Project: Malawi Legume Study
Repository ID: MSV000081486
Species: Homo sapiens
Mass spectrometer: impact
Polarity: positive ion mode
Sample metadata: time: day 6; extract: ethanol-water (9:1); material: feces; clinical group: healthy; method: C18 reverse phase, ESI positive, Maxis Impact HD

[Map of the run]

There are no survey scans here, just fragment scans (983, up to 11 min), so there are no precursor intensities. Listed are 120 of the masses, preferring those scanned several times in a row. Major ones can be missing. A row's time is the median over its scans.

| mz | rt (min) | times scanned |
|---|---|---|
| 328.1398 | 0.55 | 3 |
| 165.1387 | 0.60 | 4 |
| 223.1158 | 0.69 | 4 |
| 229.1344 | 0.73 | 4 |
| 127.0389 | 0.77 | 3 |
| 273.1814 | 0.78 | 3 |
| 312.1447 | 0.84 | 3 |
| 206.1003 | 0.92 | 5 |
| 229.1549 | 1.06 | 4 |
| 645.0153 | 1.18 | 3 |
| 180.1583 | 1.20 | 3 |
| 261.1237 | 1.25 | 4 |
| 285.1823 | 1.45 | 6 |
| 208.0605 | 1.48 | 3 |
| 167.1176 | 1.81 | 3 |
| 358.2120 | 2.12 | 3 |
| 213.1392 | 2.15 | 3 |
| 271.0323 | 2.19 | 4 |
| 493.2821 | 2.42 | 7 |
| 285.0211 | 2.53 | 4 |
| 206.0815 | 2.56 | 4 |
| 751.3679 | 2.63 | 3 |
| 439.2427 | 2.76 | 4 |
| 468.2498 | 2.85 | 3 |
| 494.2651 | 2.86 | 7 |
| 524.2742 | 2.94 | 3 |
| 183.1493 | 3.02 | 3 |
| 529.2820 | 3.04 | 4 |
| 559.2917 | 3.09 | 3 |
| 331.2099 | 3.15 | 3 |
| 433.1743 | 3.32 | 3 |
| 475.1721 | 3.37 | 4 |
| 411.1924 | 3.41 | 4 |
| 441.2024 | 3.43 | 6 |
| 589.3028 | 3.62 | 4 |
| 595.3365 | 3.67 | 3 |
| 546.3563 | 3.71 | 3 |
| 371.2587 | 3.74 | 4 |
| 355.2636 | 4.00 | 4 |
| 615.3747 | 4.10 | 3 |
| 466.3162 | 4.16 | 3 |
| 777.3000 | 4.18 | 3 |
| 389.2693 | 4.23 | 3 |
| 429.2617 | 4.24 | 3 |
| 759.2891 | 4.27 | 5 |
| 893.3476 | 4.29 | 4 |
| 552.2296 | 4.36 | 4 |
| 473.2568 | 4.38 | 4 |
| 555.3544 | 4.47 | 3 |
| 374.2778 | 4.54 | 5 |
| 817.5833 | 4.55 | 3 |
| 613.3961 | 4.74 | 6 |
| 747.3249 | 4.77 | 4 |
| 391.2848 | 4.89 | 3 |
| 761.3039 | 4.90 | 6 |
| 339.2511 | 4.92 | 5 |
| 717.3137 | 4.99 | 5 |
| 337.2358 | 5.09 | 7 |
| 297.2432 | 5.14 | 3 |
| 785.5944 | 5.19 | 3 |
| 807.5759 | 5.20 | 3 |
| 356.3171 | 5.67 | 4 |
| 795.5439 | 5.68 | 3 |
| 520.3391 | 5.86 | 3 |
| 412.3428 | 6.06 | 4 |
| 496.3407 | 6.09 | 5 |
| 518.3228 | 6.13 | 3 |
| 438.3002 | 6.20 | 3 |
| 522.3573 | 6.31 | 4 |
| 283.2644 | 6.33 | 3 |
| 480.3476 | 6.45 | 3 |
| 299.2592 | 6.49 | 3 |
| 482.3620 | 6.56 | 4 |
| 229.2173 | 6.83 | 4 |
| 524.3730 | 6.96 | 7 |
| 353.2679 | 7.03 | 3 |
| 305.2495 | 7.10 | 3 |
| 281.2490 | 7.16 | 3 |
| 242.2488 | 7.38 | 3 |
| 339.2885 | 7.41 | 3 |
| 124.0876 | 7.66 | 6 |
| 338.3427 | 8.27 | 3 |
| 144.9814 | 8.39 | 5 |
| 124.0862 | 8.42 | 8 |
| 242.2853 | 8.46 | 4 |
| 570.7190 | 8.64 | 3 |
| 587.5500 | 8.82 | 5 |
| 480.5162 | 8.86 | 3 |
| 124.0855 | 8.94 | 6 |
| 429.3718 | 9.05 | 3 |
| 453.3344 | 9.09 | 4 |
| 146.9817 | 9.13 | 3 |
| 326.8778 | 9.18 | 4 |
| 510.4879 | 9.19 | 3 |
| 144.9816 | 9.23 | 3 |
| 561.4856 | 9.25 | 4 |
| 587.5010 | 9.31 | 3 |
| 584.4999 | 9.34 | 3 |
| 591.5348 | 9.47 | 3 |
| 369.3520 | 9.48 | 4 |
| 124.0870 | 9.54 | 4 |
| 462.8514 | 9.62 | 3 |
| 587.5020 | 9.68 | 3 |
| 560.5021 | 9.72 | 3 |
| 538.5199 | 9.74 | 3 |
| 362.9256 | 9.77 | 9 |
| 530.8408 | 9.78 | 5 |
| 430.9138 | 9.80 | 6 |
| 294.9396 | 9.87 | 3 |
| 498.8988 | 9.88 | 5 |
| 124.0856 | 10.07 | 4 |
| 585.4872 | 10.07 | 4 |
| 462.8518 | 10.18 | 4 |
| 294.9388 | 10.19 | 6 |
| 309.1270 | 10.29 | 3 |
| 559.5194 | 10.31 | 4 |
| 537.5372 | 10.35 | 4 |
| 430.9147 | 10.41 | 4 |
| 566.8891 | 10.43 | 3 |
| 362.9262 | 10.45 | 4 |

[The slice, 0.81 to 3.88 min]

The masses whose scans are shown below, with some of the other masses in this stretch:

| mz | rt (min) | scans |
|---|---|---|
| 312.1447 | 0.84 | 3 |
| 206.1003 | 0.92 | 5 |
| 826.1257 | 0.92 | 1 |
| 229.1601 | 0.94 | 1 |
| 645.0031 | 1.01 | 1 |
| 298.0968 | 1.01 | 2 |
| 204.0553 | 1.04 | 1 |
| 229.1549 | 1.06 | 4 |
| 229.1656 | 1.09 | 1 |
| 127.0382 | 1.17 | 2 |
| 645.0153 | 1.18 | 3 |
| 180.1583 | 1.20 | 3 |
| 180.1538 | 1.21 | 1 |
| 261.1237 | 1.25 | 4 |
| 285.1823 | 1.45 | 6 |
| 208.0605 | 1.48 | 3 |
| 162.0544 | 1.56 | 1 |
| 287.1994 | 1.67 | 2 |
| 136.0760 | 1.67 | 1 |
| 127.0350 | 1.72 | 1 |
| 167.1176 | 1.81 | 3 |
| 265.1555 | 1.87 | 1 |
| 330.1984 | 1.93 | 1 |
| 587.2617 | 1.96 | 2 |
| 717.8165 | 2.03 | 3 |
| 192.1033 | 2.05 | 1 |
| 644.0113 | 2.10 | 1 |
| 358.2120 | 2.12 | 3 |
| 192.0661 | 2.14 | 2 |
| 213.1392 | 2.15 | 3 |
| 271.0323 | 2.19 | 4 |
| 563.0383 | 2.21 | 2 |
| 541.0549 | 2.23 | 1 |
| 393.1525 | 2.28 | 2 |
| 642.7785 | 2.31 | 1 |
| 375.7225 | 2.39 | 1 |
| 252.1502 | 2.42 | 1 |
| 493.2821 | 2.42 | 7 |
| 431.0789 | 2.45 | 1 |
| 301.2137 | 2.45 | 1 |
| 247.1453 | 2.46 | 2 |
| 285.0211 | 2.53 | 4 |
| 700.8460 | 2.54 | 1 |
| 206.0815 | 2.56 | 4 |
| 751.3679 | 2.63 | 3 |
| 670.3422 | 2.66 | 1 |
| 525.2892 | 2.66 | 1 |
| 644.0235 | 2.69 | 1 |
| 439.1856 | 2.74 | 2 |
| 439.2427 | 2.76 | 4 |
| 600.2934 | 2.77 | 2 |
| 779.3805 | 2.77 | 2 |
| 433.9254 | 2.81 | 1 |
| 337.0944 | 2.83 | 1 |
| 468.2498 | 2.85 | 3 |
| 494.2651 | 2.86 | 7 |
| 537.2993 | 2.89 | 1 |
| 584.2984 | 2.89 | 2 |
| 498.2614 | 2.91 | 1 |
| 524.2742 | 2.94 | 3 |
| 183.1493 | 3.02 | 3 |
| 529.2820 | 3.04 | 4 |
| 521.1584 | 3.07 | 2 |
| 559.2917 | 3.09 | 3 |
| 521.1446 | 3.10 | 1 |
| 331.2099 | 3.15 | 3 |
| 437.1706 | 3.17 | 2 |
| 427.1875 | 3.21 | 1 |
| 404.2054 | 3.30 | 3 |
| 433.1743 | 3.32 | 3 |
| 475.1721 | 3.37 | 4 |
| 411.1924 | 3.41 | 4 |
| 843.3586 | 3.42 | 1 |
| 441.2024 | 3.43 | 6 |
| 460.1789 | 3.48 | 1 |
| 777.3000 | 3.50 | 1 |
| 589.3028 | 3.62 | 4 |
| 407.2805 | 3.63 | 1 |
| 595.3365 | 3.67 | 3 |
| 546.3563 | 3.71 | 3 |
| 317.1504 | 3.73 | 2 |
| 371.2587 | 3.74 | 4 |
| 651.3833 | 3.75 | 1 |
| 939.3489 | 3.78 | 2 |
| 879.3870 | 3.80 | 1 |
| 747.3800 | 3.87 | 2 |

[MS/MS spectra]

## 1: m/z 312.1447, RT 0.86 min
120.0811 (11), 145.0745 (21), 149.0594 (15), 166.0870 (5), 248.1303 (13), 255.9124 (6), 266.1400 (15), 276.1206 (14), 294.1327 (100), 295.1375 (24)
Ion C15H22NO6+, likely [M+H]+ of C15H21NO6; structure open. Estimated probability 0.94.
Peak assignments:
120.0811 = C8H10N+ (C7H12O6 lost)
149.0594 = C9H9O2+ (C6H13NO4 lost)
166.0870 = C9H12NO2+ (C6H10O4 lost)
248.1303 = C14H18NO3+ (CH2O2 + H2O lost)
266.1400 = C14H20NO4+ (CH2O2 lost)
294.1327 = C15H20NO5+ (H2O lost)
Possible structures for C15H21NO6 [M+H]+ (probability):
CC1OC(O)(CNC(Cc2ccccc2)C(=O)O)C(O)C1O (in silico) 14%
CC1OC(O)C(NC(Cc2ccccc2)C(=O)O)C(O)C1O (in silico) 3%
other 83%

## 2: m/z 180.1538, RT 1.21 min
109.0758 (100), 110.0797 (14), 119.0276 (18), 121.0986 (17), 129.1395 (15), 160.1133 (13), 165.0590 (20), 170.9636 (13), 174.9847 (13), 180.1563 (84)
No confident match or formula.

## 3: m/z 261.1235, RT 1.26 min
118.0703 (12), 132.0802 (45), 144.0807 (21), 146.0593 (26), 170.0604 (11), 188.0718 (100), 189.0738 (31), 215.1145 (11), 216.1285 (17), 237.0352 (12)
Ion C14H17N2O3+, likely [M+H]+ of C14H16N2O3; structure open. Estimated probability 0.95. Class: Indoles and derivatives.
Peak assignments:
132.0802 = C9H10N+ (C5H7NO3 lost)
144.0807 = C10H10N+ (C4H7NO3 lost)
146.0593 = C9H8NO+ (C5H9NO2 lost)
170.0604 = C11H8NO+ (C3H9NO2 lost)
188.0718 = C11H10NO2+ (C3H7NO lost)
Possible structures for C14H16N2O3 [M+H]+ (probability):
3-(1H-indol-3-yl)-2-(2-oxopropylamino)propanoic acid, CC(=O)CNC(Cc1c[nH]c2ccccc12)C(=O)O 38%
other 62%

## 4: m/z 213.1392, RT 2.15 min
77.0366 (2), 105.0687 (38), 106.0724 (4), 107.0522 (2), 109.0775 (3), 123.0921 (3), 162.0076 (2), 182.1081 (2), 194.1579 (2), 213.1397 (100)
The ion is C14H17N2+. Estimated probability 0.91.
Peak assignments:
105.0687 = C8H9+ (C6H8N2 lost)
123.0921 = C7H11N2+ (C7H6 lost)
213.1397 = C14H17N2+ (precursor)
Possible structures for C14H17N2 [M]+ (probability):
4-methyl-1-[(2-methylphenyl)methyl]pyridin-1-ium-2-amine, Cc1cc[n+](Cc2ccccc2C)c(N)c1 24%
3-methyl-1-[(3-methylphenyl)methyl]pyridin-1-ium-2-amine, Cc1cccc(C[n+]2cccc(C)c2N)c1 20%
5-methyl-1-[(3-methylphenyl)methyl]pyridin-1-ium-2-amine, Cc1cccc(C[n+]2cc(C)ccc2N)c1 13%
other 43%

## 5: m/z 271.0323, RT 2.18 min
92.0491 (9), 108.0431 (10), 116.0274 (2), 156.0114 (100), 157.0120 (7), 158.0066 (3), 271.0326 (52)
Putatively sulfamethizole (C9H10N4O2S2, [M+H]+): Cc1nnc(NS(=O)(=O)c2ccc(N)cc2)s1. Belongs to Benzenoids / Benzene and substituted derivatives.
Peak assignments:
92.0491 = C6H6N+ (piece *c1ccc(N)cc1)
116.0274 = C3H6N3S+ (C6H5NO2S lost)
156.0114 = C6H6NO2S+ (piece *S(=O)(=O)c1ccc(N)cc1)
271.0326 = C9H11N4O2S2+ (precursor)

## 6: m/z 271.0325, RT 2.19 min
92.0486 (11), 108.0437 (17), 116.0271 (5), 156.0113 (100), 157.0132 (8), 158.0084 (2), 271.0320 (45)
C9H10N4O2S2, seen as [M+H]+. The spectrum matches sulfamethizole, Cc1nnc(NS(=O)(=O)c2ccc(N)cc2)s1 (MSI level 2). Belongs to Benzene and substituted derivatives.
Peak assignments:
92.0486 = C6H6N+ (piece *c1ccc(N)cc1)
108.0437 = C6H6NO+ (C3H5N3OS2 lost)
116.0271 = C3H6N3S+ (C6H5NO2S lost)
156.0113 = C6H6NO2S+ (piece *S(=O)(=O)c1ccc(N)cc1)
158.0084 = C6H8NS2+ (C3H3N3O2 lost)
271.0320 = C9H11N4O2S2+ (precursor)

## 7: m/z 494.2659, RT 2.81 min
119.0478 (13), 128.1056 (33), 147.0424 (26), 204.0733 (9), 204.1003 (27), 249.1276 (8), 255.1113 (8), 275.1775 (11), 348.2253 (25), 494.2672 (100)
Ion formula probably C28H36N3O5+. This scan alone may not settle the call.

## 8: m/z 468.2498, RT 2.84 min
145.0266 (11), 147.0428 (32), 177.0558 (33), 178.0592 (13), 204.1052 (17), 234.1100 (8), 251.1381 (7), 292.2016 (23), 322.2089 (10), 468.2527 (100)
Ion C26H34N3O5+, likely [M+H]+ of C26H33N3O5; structure open. Estimated probability 0.86.
Peak assignments:
177.0558 = C10H9O3+
234.1100 = C8H16N3O5+
251.1381 = C13H19N2O3+
292.2016 = C16H26N3O2+ (C10H8O3 lost)
468.2527 = C26H34N3O5+ (precursor)
Possible structures for C26H33N3O5 [M+H]+ (probability):
COc1cc(C=CC(=O)NCCCCNCCCNC(=O)C=Cc2ccc(O)cc2)ccc1O 19%
COc1cc(C=CC(=O)NCCCNCCCCNC(=O)C=Cc2ccc(O)cc2)ccc1O 8%
COc1cc(C=CC(=O)N(CCCCN)CCCNC(=O)C=Cc2ccc(O)cc2)ccc1O 5%
COc1cc(C=CC(=O)N(CCCN)CCCCNC(=O)C=Cc2ccc(O)cc2)ccc1O 4%
other 64%

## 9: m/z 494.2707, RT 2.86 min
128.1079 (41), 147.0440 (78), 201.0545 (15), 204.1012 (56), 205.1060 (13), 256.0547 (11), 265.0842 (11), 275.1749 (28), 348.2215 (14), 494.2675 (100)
Fragments with one fitting formula: 128.1079 C7H14NO+.

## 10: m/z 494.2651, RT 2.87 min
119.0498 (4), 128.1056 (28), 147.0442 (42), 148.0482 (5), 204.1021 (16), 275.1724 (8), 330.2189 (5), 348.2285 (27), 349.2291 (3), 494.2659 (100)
Ion C28H36N3O5+, likely [M+H]+ of C28H35N3O5; structure open. Estimated probability 0.95.
Peak assignments:
119.0498 = C8H7O+
147.0442 = C9H7O2+
204.1021 = C12H14NO2+
330.2189 = C19H28N3O2+ (C9H8O3 lost)
348.2285 = C19H30N3O3+ (C9H6O2 lost)
494.2659 = C28H36N3O5+ (precursor)

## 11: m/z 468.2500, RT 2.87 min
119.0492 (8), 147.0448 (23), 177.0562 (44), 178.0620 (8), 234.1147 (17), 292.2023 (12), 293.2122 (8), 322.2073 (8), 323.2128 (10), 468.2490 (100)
[M+H]+ of C26H33N3O5; a weak lead is COc1cc(C=CC(=O)NCCCNCCCCNC(=O)C=Cc2ccc(O)cc2)ccc1O or something close to it. Estimated probability 0.51.
Peak assignments:
119.0492 = C8H7O+
147.0448 = C9H7O2+
292.2023 = C16H26N3O2+ (C10H8O3 lost)
293.2122 = C18H29O3+ (C8H5N3O2 lost)
323.2128 = C21H27N2O+ (C5H7NO4 lost)
468.2490 = C26H34N3O5+ (precursor)
Possible structures for C26H33N3O5 [M+H]+ (probability):
COc1cc(C=CC(=O)NCCCNCCCCNC(=O)C=Cc2ccc(O)cc2)ccc1O 33%
COc1cc(C=CC(=O)NCCCCNCCCNC(=O)C=Cc2ccc(O)cc2)ccc1O 10%
COc1cc(C=CC(=O)NCCCN(CCCCN)C(=O)C=Cc2ccc(O)cc2)ccc1O 8%
COc1cc(C=CC(=O)N(CCCN)CCCCNC(=O)C=Cc2ccc(O)cc2)ccc1O 8%
COc1cc(C=CC(=O)N(CCCCN)CCCNC(=O)C=Cc2ccc(O)cc2)ccc1O 5%
other 36%

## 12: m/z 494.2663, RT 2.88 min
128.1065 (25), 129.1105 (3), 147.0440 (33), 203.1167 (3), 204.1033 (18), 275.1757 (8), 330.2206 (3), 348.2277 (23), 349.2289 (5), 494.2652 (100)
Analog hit: Dicoumaroyl Spermidine | O=C(C=Cc1ccc(O)cc1)NCCCCNCCCNC(=O)C=Cc1ccc(O)cc1 | [M+H]+ | delta +56.0262 | +C3H4O. Likely C28H35N3O5, observed as [M+H]+. The link is tentative.
Peak assignments:
128.1065 = C7H14NO+
147.0440 = C9H7O2+
203.1167 = C12H15N2O+
204.1033 = C12H14NO2+
275.1757 = C16H23N2O2+
330.2206 = C24H28N+ (C4H8N2O5 lost)
348.2277 = C19H30N3O3+ (C9H6O2 lost)
494.2652 = C28H36N3O5+ (precursor)

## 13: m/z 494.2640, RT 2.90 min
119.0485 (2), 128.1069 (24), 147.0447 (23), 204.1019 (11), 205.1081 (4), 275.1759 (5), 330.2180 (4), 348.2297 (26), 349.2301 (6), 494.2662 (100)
Ion C28H36N3O5+, likely [M+H]+ of C28H35N3O5; structure open. Estimated probability 0.95.
Peak assignments:
119.0485 = C8H7O+
128.1069 = C7H14NO+
147.0447 = C9H7O2+
204.1019 = C12H14NO2+
275.1759 = C16H23N2O2+
330.2180 = C19H28N3O2+ (C9H8O3 lost)
494.2662 = C28H36N3O5+ (precursor)

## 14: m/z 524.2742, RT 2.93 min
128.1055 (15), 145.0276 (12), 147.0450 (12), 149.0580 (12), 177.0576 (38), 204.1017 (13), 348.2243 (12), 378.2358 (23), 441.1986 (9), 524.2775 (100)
Unassigned.

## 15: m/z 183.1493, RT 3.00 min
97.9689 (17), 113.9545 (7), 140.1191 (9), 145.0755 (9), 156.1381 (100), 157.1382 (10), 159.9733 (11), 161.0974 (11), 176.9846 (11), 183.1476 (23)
Ion C10H19N2O+, likely [M+H]+ of C10H18N2O; structure open. This scan alone may not settle the call. Estimated probability 0.82.
Peak assignments:
156.1381 = C9H18NO+ (HCN lost)
183.1476 = C10H19N2O+ (precursor)

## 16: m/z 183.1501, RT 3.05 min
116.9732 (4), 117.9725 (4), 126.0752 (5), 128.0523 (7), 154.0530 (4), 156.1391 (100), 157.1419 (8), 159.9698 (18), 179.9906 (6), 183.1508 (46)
Ion C10H19N2O+, likely [M+H]+ of C10H18N2O; structure open. This scan alone may not settle the call. Estimated probability 0.87.
Peak assignments:
156.1391 = C9H18NO+ (HCN lost)
183.1508 = C10H19N2O+ (precursor)

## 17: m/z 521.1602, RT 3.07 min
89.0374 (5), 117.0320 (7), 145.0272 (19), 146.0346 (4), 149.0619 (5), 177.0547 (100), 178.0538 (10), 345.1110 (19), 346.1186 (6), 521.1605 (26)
Ion C24H29N2O9S+, likely [M+H]+ of C24H28N2O9S; structure open. Estimated probability 0.94. Class: Cinnamic acids and derivatives.
Peak assignments:
89.0374 = C7H5+
145.0272 = C9H5O2+
149.0619 = C6H13O2S+
177.0547 = C10H9O3+
178.0538 = C6H12NO3S+
521.1605 = C24H29N2O9S+ (precursor)
Possible structures for C24H28N2O9S [M+H]+ (probability):
COc1cc(C=CC(=O)NCCCCNC(=O)C=Cc2ccc(OS(=O)(=O)O)c(OC)c2)ccc1O (in silico) 14%
other 86%

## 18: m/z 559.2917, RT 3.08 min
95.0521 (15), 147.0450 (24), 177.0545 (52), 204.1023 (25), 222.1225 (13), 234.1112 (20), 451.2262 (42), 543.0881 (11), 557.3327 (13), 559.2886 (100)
Unknown.

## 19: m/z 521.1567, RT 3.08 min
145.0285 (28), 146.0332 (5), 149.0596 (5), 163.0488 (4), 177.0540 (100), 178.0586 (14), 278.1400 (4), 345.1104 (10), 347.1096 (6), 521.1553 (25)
Ion C24H29N2O9S+, likely [M+H]+ of C24H28N2O9S; structure open. Estimated probability 0.93. Class: Cinnamic acids and derivatives.
Peak assignments:
145.0285 = C9H5O2+
149.0596 = C9H9O2+
177.0540 = C10H9O3+
521.1553 = C24H29N2O9S+ (precursor)
Possible structures for C24H28N2O9S [M+H]+ (probability):
COc1cc(C=CC(=O)NCCCCNC(=O)C=Cc2ccc(OS(=O)(=O)O)c(OC)c2)ccc1O (in silico) 14%
other 86%

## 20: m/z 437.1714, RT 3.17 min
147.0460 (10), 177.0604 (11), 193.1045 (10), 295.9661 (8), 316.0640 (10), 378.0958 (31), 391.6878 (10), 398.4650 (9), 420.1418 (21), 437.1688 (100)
Ion formula probably C24H25N2O6+. This scan alone may not settle the call.

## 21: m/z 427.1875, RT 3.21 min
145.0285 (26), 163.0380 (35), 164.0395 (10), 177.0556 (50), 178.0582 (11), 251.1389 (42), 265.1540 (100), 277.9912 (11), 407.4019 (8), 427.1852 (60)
Ion C23H27N2O6+, likely [M+H]+ of C23H26N2O6; structure open. Estimated probability 0.91.
Peak assignments:
145.0285 = C9H5O2+
163.0380 = C9H7O3+
177.0556 = C10H9O3+
251.1389 = C13H19N2O3+ (C10H8O3 lost)
265.1540 = C14H21N2O3+ (C9H6O3 lost)
427.1852 = C23H27N2O6+ (precursor)
Possible structures for C23H26N2O6 [M+H]+ (probability):
COc1cc(C=CC(=O)NCCCCNC(=O)C=Cc2ccc(O)c(O)c2)ccc1O (in silico) 8%
COc1cc(C=CC(=O)NCCCCNC(=O)C=Cc2ccc(O)cc2O)ccc1O (in silico) 4%
COc1ccc(C=CC(=O)NCCCNC(=O)C=Cc2ccc(OC)c(O)c2)cc1O 4%
other 84%

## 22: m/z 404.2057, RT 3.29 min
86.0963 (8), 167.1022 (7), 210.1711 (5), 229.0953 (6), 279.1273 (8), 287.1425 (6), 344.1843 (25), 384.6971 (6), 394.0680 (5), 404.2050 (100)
Ion formula probably C20H31NNaO6+. This scan alone may not settle the call.

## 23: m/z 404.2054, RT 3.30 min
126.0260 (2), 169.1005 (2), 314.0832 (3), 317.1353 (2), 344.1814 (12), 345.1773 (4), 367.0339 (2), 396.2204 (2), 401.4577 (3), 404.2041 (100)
Ion formula probably C20H31NNaO6+. This scan alone may not settle the call.

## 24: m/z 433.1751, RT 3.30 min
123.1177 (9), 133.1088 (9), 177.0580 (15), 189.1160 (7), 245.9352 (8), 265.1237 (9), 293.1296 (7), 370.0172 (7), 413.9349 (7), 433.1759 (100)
Ion formula probably C23H26N2NaO5+. This ion alone may not settle the call.

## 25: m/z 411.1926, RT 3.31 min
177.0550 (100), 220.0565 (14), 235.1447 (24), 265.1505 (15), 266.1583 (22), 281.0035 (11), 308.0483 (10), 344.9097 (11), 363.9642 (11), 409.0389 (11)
Ion C23H27N2O5+, likely [M+H]+ of C23H26N2O5; structure open. Estimated probability 0.81.
Peak assignments:
177.0550 = C10H9O3+
235.1447 = C13H19N2O2+ (C10H8O3 lost)
Possible structures for C23H26N2O5 [M+H]+ (probability):
COc1cc(C=CC(=O)NCCCCNC(=O)C=Cc2ccc(O)cc2)ccc1O 25%
Coumaroyl feruloylputrescine, COc1cc(C=CC(=O)N(CCCCN)C(=O)C=Cc2ccc(O)cc2)ccc1O 7%
other 68%

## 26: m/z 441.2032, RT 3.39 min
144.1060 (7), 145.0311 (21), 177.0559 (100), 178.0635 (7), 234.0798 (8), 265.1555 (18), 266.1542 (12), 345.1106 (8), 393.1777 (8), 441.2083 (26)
Likely Diferuloyl putrescine, COc1cc(C=CC(=O)NCCCCNC(=O)C=Cc2ccc(O)c(OC)c2)ccc1O or a close isomer (C24H28N2O6, [M+H]+). Estimated probability 0.75. Class: Cinnamic acids and derivatives.
Peak assignments:
177.0559 = C10H9O3+
265.1555 = C14H21N2O3+ (C10H8O3 lost)
266.1542 = C18H20NO+ (C6H9NO5 lost)
Possible structures for C24H28N2O6 [M+H]+ (probability):
Diferuloyl putrescine, COc1cc(C=CC(=O)NCCCCNC(=O)C=Cc2ccc(O)c(OC)c2)ccc1O 43%
COc1ccc(C=CC(=O)NCCCCNC(=O)C=Cc2ccc(OC)c(O)c2)cc1O 10%
other 47%

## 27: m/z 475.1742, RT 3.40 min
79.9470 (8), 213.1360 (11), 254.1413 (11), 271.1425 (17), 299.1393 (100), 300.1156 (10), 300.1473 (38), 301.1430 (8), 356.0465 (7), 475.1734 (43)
Losses from the precursor: C6H8O6 to 299.1393.

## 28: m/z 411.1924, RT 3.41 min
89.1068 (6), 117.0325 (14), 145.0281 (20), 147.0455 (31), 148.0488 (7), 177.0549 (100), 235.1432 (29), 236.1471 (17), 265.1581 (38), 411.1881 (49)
Tentatively COc1cc(C=CC(=O)NCCCCNC(=O)C=Cc2ccc(O)cc2)ccc1O (C23H26N2O5, [M+H]+). Estimated probability 0.70. Class: Cinnamic acids and derivatives.
Peak assignments:
89.1068 = C4H13N2+
117.0325 = C8H5O+
145.0281 = C9H5O2+
177.0549 = C10H9O3+
235.1432 = C13H19N2O2+ (C10H8O3 lost)
265.1581 = C19H21O+ (C4H6N2O4 lost)
411.1881 = C23H27N2O5+ (precursor)
Possible structures for C23H26N2O5 [M+H]+ (probability):
COc1cc(C=CC(=O)NCCCCNC(=O)C=Cc2ccc(O)cc2)ccc1O 70%
Coumaroyl feruloylputrescine, COc1cc(C=CC(=O)N(CCCCN)C(=O)C=Cc2ccc(O)cc2)ccc1O 4%
other 26%

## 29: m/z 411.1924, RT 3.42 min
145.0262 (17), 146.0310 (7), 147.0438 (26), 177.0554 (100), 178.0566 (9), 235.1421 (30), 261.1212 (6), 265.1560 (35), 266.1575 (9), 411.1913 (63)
[M+H]+ of C23H26N2O5, probably COc1cc(C=CC(=O)NCCCCNC(=O)C=Cc2ccc(O)cc2)ccc1O. Estimated probability 0.70. Class: Cinnamic acids and derivatives.
Peak assignments:
147.0438 = C9H7O2+ coumaroyl acylium
177.0554 = C10H9O3+ feruloyl acylium
265.1560 = C14H21N2O3+ (C9H6O2 lost)
411.1913 = C23H27N2O5+ (precursor)
Possible structures for C23H26N2O5 [M+H]+ (probability):
COc1cc(C=CC(=O)NCCCCNC(=O)C=Cc2ccc(O)cc2)ccc1O 70%
Coumaroyl feruloylputrescine, COc1cc(C=CC(=O)N(CCCCN)C(=O)C=Cc2ccc(O)cc2)ccc1O 4%
other 26%

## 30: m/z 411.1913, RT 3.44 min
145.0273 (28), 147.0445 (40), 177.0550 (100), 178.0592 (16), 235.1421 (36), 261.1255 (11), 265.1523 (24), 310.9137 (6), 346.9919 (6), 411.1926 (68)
Ion C23H27N2O5+, likely [M+H]+ of C23H26N2O5; structure open. Estimated probability 0.90. Class: Cinnamic acids and derivatives.
Peak assignments:
145.0273 = C9H5O2+
147.0445 = C9H7O2+
177.0550 = C10H9O3+
411.1926 = C23H27N2O5+ (precursor)
Possible structures for C23H26N2O5 [M+H]+ (probability):
COc1cc(C=CC(=O)NCCCCNC(=O)C=Cc2ccc(O)cc2)ccc1O 38%
Coumaroyl feruloylputrescine, COc1cc(C=CC(=O)N(CCCCN)C(=O)C=Cc2ccc(O)cc2)ccc1O 4%
other 58%

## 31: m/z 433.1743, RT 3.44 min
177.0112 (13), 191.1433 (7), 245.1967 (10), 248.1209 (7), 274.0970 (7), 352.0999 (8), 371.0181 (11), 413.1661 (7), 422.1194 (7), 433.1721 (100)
Ion formula probably C23H26N2NaO5+. This ion alone may not settle the call.

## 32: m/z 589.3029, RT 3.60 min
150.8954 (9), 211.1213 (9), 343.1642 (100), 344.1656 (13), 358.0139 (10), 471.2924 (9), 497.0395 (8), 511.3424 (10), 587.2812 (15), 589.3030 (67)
Ion formula probably C33H41N4O6+. Estimated probability 0.58. Class: Tetrapyrroles and derivatives.
Possible structures for C33H40N4O6 [M+H]+ (probability):
C=CC1=C(C)C(CC2=NC(=Cc3[nH]c(CC4NC(=O)C(C)=C4CC)c(C)c3CCC(=O)O)C(CCC(=O)O)=C2C)NC1=O 38%
other 62%

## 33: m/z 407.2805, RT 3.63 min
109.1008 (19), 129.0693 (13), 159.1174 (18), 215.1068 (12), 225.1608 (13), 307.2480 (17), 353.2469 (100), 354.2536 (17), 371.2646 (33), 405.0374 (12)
The ion is C24H39O5+. Estimated probability 0.99. Class: Steroids and steroid derivatives.
Peak assignments:
109.1008 = C8H13+
129.0693 = C10H9+
159.1174 = C12H15+
215.1068 = C14H15O2+
307.2480 = C16H35O5+ (C8H4 lost)
353.2469 = C24H33O2+ (3 H2O lost)
Possible structures for C24H38O5 [M+H]+ (probability):
3-alpha-7-beta-12-keto, CC(CCC(=O)O)C1CCC2C3C(O)CC4CC(O)CCC4(C)C3CC(=O)C12C 6%
6alpha,7alpha-Dihydroxy-3-oxo-5beta-cholan-24-oic Acid, CC(CCC(=O)O)C1CCC2C3C(O)C(O)C4CC(=O)CCC4(C)C3CCC12C 4%
3alpha,12beta-Dihydroxy-11-oxo-5beta-cholan-24-oic Acid, CC(CCC(=O)O)C1CCC2C3CCC4CC(O)CCC4(C)C3C(=O)C(O)C12C 4%
other 86%

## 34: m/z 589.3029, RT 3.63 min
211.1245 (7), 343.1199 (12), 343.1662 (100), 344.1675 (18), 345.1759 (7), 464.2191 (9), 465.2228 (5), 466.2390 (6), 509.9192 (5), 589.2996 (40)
Ion C33H41N4O6+, likely [M+H]+ of C33H40N4O6; structure open. Estimated probability 0.73. Class: Tetrapyrroles and derivatives.
Peak assignments:
211.1245 = C14H15N2+
343.1662 = C19H23N2O4+
345.1759 = C14H25N4O6+
466.2390 = C31H32NO3+ (C2H9N3O3 lost)
589.2996 = C33H41N4O6+ (precursor)
Possible structures for C33H40N4O6 [M+H]+ (probability):
C=CC1=C(C)C(CC2=NC(=Cc3[nH]c(CC4NC(=O)C(C)=C4CC)c(C)c3CCC(=O)O)C(CCC(=O)O)=C2C)NC1=O 43%
C=CC1=C(C)C(=O)NC1CC1=NC(=Cc2[nH]c(CC3NC(=O)C(CC)=C3C)c(C)c2CCC(=O)O)C(CCC(=O)O)=C1C 5%
other 52%

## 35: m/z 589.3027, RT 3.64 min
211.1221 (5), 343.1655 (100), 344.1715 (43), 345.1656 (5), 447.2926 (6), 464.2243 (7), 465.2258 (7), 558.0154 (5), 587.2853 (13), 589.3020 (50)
Tentatively C=CC1=C(C)C(CC2=NC(=Cc3[nH]c(CC4NC(=O)C(C)=C4CC)c(C)c3CCC(=O)O)C(CCC(=O)O)=C2C)NC1=O (C33H40N4O6, [M+H]+). Estimated probability 0.53. Class: Tetrapyrroles and derivatives.
Peak assignments:
211.1221 = C14H15N2+
343.1655 = C19H23N2O4+
447.2926 = C30H39O3+ (C3H2N4O3 lost)
464.2243 = C31H30NO3+
465.2258 = C28H33O6+ (C5H8N4 lost)
589.3020 = C33H41N4O6+ (precursor)
Possible structures for C33H40N4O6 [M+H]+ (probability):
C=CC1=C(C)C(CC2=NC(=Cc3[nH]c(CC4NC(=O)C(C)=C4CC)c(C)c3CCC(=O)O)C(CCC(=O)O)=C2C)NC1=O 53%
other 47%

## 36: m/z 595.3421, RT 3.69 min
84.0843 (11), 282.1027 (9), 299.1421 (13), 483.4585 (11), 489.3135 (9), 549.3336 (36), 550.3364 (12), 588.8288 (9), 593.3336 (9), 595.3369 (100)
Ion formula probably C33H45N4O6+. What was isolated is the M+2 isotope of that ion.

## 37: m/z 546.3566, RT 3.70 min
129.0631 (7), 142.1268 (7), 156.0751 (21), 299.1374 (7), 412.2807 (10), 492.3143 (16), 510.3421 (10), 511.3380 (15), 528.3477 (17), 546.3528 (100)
The ion is C30H48N3O6+. This scan alone may not settle the call.

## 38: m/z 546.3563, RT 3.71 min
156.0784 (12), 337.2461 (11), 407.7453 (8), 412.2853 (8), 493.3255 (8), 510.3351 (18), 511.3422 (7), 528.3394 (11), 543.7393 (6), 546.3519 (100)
The ion is C30H48N3O6+. This scan alone may not settle the call.

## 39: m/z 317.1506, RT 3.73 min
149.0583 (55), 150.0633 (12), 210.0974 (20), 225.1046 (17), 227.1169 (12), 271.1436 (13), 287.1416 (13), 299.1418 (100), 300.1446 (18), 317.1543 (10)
Ion formula probably C17H21N2O4+. This scan alone may not settle the call.

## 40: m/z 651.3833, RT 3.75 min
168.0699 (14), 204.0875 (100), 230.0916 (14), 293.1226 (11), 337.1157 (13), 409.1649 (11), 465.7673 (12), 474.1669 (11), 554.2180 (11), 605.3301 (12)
Ion formula probably C34H55N2O10+. This scan alone may not settle the call. Estimated probability 0.80.
Peak assignments:
204.0875 = C8H14NO5+
293.1226 = C12H21O8+
605.3301 = C33H49O10+ (CH6N2 lost)

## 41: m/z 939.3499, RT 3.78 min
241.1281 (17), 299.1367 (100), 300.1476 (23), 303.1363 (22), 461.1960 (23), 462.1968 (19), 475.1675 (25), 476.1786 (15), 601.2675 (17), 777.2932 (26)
Ion formula probably C45H55N4O18+. Estimated probability 0.59.

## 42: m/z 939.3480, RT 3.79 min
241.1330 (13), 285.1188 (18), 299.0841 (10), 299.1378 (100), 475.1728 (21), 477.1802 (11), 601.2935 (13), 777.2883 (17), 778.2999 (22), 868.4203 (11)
Ion formula probably C45H55N4O18+. Estimated probability 0.57.
Peak assignments:
241.1330 = C15H17N2O+
299.1378 = C17H19N2O3+

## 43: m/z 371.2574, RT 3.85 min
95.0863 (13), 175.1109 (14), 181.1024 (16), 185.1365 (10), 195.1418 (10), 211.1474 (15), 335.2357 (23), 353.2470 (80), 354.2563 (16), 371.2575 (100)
The ion is C24H35O3+. Estimated probability 0.90.
Peak assignments:
95.0863 = C7H11+
175.1109 = C12H15O+ (C12H20O2 lost)
181.1024 = C14H13+ (C10H22O3 lost)
211.1474 = C16H19+ (C8H16O3 lost)
335.2357 = C24H31O+ (2 H2O lost)
353.2470 = C24H33O2+ (H2O lost)
371.2575 = C24H35O3+ (precursor)

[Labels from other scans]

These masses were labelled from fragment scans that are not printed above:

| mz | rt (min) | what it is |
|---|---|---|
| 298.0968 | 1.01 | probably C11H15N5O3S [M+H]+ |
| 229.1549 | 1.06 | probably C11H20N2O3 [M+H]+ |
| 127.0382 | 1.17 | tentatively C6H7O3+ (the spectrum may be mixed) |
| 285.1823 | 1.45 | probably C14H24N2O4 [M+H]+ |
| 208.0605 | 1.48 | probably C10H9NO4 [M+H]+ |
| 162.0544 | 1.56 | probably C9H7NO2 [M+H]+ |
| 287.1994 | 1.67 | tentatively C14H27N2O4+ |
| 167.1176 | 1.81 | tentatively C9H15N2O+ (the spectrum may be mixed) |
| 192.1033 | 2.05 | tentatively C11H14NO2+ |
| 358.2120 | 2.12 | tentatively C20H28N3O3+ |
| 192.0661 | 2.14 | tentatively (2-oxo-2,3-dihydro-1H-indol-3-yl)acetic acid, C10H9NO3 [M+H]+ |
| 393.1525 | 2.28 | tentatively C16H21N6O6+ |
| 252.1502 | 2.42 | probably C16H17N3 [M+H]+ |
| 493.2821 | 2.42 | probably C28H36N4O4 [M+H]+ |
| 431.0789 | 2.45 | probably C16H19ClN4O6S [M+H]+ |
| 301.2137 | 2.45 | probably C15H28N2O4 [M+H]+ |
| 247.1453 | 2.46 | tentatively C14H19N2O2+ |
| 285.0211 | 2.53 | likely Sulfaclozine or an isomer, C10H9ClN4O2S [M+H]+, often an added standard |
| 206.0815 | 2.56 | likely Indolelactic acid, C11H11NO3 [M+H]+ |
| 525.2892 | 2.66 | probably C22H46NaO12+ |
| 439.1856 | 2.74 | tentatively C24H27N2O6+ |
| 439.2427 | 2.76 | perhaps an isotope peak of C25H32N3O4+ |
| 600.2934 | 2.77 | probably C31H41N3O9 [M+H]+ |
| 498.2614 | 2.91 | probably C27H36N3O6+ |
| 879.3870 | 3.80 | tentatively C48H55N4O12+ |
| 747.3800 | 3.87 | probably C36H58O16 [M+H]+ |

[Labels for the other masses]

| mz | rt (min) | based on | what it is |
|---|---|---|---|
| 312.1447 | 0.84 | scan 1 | probably C15H21NO6 [M+H]+ |
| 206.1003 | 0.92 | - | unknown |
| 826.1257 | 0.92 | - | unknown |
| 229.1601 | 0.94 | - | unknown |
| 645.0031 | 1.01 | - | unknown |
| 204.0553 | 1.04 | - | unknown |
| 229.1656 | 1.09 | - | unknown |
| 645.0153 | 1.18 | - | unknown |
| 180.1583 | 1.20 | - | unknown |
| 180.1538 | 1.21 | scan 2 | unknown |
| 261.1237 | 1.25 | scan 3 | probably C14H16N2O3 [M+H]+ |
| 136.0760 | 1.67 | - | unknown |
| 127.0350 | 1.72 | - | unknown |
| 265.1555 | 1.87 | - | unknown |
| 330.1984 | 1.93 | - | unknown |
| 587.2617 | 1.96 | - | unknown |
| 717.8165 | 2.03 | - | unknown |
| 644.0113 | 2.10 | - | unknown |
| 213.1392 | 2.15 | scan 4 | C14H17N2+ |
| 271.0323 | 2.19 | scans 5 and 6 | putatively sulfamethizole, C9H10N4O2S2 [M+H]+, often an added standard |
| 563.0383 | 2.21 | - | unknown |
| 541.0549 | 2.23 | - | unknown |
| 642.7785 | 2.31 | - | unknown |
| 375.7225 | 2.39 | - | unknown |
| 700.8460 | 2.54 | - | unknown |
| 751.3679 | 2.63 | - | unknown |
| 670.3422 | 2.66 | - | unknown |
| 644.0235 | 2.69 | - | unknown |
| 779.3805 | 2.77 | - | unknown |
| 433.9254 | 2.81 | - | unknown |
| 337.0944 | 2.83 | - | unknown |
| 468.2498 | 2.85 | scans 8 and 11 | tentatively COc1cc(C=CC(=O)NCCCNCCCCNC(=O)C=Cc2ccc(O)cc2)ccc1O or an isomer, C26H33N3O5 [M+H]+ |
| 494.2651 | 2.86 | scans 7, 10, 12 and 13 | probably C28H35N3O5 [M+H]+ |
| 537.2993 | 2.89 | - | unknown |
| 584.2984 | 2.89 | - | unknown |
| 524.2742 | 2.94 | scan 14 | unknown |
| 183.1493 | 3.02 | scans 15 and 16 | probably C10H18N2O [M+H]+ |
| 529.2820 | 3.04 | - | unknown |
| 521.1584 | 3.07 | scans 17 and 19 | probably C24H28N2O9S [M+H]+ |
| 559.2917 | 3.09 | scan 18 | unknown |
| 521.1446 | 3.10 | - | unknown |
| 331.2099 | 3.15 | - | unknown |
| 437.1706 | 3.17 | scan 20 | tentatively C24H25N2O6+ |
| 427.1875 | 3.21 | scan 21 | probably C23H26N2O6 [M+H]+ |
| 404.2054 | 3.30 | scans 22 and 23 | tentatively C20H31NNaO6+ |
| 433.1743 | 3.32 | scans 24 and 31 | tentatively C23H26N2NaO5+ |
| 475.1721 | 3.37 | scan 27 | unknown |
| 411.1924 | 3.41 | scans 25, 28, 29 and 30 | likely COc1cc(C=CC(=O)NCCCCNC(=O)C=Cc2ccc(O)cc2)ccc1O, C23H26N2O5 [M+H]+ |
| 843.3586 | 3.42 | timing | probably [2M+Na]+ of the molecule that gives 411.1924 (C23H26N2O5) |
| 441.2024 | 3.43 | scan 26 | likely Diferuloyl putrescine or an isomer, C24H28N2O6 [M+H]+ |
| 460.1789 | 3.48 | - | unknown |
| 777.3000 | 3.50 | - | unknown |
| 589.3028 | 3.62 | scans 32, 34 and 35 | tentatively C=CC1=C(C)C(CC2=NC(=Cc3[nH]c(CC4NC(=O)C(C)=C4CC)c(C)c3CCC(=O)O)C(CCC(=O)O)=C2C)NC1=O, C33H40N4O6 [M+H]+ |
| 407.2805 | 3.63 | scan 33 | C24H39O5+ |
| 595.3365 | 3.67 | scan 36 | perhaps an isotope peak of C33H45N4O6+ |
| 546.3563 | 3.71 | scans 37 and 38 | probably C30H48N3O6+ |
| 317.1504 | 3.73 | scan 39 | tentatively C17H21N2O4+ |
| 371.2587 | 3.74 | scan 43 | C24H35O3+ |
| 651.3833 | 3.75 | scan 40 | tentatively C34H55N2O10+ |
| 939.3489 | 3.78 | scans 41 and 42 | tentatively C45H55N4O18+ |

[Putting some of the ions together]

- At 3.41 min, 2 masses probably come from one molecule, likely COc1cc(C=CC(=O)NCCCCNC(=O)C=Cc2ccc(O)cc2)ccc1O (C23H26N2O5): 411.1924 [M+H]+ and 843.3586 [2M+Na]+.